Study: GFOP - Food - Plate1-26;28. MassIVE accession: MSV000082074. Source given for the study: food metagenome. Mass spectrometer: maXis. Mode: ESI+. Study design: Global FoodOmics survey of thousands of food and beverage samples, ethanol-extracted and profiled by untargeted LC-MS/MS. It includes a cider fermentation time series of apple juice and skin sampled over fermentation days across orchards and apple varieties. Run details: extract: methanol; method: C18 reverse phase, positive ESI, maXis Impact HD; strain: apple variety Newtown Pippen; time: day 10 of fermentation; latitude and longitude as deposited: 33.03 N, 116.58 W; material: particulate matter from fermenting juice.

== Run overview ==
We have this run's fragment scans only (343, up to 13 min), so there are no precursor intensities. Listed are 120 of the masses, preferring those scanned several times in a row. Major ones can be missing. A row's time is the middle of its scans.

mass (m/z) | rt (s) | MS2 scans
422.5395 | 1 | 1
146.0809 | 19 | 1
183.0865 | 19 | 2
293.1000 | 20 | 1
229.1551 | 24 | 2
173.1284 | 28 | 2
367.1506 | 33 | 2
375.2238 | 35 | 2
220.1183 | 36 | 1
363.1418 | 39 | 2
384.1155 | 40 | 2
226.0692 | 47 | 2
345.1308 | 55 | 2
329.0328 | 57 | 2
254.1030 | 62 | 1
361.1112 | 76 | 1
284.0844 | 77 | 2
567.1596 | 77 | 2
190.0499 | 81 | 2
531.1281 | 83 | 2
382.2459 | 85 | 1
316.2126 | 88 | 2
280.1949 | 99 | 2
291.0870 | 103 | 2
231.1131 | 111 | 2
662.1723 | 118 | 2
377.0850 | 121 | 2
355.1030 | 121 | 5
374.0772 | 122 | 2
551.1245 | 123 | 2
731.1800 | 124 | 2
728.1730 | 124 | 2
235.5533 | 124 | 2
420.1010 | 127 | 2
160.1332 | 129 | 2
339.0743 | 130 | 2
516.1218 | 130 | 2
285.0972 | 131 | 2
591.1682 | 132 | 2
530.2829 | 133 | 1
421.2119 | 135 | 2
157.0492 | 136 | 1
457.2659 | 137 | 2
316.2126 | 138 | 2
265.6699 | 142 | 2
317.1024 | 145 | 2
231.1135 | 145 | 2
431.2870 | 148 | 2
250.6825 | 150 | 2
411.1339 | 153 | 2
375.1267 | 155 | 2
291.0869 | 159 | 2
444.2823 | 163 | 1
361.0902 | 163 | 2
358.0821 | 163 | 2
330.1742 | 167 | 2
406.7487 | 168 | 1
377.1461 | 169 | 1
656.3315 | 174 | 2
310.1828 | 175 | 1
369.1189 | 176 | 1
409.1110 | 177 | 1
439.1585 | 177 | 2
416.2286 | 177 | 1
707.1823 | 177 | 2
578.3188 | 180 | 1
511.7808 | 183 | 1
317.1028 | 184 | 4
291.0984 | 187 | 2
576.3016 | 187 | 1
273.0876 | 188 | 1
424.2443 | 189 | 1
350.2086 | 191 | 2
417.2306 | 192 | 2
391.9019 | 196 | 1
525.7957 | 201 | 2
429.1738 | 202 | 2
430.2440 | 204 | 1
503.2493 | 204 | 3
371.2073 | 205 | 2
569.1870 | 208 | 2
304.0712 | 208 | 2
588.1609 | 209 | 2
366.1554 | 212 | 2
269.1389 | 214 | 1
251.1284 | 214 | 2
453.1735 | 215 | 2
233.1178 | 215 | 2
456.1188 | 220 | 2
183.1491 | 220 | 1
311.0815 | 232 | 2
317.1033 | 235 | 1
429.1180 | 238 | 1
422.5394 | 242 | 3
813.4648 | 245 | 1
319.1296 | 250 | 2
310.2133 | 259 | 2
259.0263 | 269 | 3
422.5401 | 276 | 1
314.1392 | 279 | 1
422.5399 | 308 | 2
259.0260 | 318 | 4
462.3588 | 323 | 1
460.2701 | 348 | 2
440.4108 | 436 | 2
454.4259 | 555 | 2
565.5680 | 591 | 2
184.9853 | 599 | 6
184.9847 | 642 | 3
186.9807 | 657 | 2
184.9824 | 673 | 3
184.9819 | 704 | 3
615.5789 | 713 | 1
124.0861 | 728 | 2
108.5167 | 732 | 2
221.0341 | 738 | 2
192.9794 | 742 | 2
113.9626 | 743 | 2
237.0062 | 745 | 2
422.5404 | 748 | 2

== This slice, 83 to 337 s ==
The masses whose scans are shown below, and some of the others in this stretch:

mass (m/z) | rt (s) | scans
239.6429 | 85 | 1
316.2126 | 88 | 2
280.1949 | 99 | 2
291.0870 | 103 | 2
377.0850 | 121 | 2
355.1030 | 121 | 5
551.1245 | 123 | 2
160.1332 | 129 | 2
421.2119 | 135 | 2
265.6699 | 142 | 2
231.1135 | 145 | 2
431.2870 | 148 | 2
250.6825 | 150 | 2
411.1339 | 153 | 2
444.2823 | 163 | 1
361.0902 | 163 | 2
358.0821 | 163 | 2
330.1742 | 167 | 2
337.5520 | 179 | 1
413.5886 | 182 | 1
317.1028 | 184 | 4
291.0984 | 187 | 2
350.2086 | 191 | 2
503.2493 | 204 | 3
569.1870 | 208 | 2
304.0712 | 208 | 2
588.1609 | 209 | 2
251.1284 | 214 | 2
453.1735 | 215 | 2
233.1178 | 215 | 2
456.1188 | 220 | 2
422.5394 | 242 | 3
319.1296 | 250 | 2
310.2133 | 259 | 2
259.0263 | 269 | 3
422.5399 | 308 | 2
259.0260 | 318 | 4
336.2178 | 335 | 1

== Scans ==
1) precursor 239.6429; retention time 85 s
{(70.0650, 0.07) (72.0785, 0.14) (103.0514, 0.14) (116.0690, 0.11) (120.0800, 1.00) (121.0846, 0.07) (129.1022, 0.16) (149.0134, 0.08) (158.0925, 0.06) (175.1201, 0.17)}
No formula scored well. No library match.

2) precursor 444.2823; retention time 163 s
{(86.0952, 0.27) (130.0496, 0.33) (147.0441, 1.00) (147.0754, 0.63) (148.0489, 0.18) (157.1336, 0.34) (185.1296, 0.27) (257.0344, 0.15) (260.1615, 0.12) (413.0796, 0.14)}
Ion C20H38N5O6+, likely [M+H]+ of C20H37N5O6; structure open. A better scan would help confirm this.

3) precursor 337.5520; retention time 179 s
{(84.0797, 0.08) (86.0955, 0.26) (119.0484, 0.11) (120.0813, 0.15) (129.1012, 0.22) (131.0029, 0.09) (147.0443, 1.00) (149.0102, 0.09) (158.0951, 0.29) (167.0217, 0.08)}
Low-mass fragments fit 86.0955 C5H12N+, 84.0797 C5H10N+. Commonly read as 86.0955 (leucine or isoleucine immonium), though other structures fit. No formula scored well. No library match.

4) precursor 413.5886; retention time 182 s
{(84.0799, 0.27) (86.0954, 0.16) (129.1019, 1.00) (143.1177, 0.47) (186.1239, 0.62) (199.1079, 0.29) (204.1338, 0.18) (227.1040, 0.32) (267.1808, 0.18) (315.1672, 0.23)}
Low-mass fragments fit 143.1177 C7H15N2O+, 129.1019 C6H13N2O+, 86.0954 C5H12N+, 84.0799 C5H10N+. Commonly read as 86.0954 (leucine or isoleucine immonium), 84.0799 (lysine or pipecolate immonium), though other structures fit. No formula scored well. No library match.

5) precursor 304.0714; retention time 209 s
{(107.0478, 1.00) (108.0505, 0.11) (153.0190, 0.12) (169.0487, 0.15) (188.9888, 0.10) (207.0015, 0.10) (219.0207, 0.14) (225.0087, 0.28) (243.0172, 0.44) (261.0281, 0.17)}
Reads as calcium adduct ion (CaC10H18NO7+).

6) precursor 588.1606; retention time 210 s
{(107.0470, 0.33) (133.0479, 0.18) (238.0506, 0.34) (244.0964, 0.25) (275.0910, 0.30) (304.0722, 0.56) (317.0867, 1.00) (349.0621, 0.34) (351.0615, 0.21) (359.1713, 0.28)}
No formula scored well. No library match.

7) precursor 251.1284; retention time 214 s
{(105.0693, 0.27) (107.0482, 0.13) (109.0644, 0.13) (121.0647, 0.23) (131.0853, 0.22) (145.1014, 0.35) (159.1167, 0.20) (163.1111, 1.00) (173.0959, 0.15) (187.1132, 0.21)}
Mass differences fit C6H10O4 to 105.0693. Ion C14H19O4+, likely [M+H]+ of C14H18O4; structure open.

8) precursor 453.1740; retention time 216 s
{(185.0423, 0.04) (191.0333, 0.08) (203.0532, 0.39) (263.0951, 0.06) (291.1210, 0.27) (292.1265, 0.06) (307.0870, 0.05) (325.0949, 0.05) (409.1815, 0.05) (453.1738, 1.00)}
Mass differences fit CO2 to 409.1815. No formula scored well. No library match.

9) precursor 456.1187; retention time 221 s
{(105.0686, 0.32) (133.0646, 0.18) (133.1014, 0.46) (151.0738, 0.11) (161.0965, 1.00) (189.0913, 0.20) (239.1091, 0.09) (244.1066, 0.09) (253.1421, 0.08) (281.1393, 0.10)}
No formula scored well. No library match.

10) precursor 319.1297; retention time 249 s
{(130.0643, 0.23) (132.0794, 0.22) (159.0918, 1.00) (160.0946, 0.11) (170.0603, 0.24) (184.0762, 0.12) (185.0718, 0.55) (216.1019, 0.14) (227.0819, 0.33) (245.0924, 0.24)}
Ion C16H19N2O5+, likely [M+H]+ of C16H18N2O5; structure open. This ion alone may not settle the call.

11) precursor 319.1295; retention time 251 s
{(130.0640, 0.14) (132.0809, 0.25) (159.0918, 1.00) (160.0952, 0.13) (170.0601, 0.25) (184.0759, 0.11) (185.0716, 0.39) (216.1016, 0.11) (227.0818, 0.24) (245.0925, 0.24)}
Ion C16H19N2O5+, likely [M+H]+ of C16H18N2O5; structure open. This ion alone may not settle the call.

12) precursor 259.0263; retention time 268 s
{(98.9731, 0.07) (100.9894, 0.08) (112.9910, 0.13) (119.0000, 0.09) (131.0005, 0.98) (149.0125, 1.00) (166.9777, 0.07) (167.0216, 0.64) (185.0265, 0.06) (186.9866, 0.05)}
Likely metal adduct ion.

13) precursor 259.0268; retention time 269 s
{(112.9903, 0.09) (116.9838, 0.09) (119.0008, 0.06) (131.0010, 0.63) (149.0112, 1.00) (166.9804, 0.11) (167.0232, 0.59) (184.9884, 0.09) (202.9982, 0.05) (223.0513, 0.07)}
Likely metal adduct ion.

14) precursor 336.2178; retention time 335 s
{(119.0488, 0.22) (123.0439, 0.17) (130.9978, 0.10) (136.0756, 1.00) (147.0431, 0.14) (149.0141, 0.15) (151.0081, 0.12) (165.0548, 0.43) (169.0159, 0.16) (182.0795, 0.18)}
[M+H]+ of C19H29NO4, probably C10:0 N-Acyl Tyrosine, CCCCCCCCCC(=O)NC(Cc1ccc(O)cc1)C(=O)O. Class: Carboxylic acids and derivatives. A better scan would help confirm this.
Candidates for C19H29NO4 [M+H]+, with the chance of each:
- C10:0 N-Acyl Tyrosine, CCCCCCCCCC(=O)NC(Cc1ccc(O)cc1)C(=O)O, p=0.71
- none of these, p=0.29

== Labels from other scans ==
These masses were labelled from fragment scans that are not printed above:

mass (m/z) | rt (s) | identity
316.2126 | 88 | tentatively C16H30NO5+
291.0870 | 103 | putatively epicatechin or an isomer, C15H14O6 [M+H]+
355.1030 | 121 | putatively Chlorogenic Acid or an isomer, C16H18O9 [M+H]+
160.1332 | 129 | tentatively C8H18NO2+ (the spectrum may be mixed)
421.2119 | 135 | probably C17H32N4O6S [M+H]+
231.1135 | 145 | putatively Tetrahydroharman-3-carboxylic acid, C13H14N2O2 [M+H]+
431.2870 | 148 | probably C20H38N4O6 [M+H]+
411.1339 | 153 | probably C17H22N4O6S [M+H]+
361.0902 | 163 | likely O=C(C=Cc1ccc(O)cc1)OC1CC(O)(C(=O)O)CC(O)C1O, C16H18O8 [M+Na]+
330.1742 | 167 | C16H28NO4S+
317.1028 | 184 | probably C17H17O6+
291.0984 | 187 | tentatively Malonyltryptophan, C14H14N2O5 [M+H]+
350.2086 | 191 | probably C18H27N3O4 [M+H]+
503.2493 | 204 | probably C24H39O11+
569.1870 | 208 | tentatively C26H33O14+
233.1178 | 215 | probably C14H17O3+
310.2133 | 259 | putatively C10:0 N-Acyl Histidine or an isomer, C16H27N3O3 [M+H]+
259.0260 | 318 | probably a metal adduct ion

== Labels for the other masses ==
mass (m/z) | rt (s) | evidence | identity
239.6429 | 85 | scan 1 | unlabelled
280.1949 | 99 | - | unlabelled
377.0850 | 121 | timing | probably [M+Na]+ of the molecule that gives 355.1030 (putatively Chlorogenic Acid or an isomer)
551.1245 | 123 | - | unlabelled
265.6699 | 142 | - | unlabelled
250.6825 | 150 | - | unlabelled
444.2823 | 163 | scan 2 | probably C20H37N5O6 [M+H]+
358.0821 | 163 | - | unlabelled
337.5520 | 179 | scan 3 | unlabelled
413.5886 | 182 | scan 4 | unlabelled
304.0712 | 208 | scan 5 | probably a calcium adduct ion
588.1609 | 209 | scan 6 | unlabelled
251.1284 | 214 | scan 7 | probably C14H18O4 [M+H]+
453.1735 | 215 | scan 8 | unlabelled
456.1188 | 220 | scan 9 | unlabelled
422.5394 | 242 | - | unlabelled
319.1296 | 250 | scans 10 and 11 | probably C16H18N2O5 [M+H]+
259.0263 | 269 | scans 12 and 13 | probably a metal adduct ion
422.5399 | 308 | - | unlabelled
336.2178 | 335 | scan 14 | likely C10:0 N-Acyl Tyrosine, C19H29NO4 [M+H]+

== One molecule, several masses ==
- At 121 s, 2 masses probably come from one molecule, putatively Chlorogenic Acid or an isomer (C16H18O9): 355.1030 [M+H]+ and 377.0850 [M+Na]+.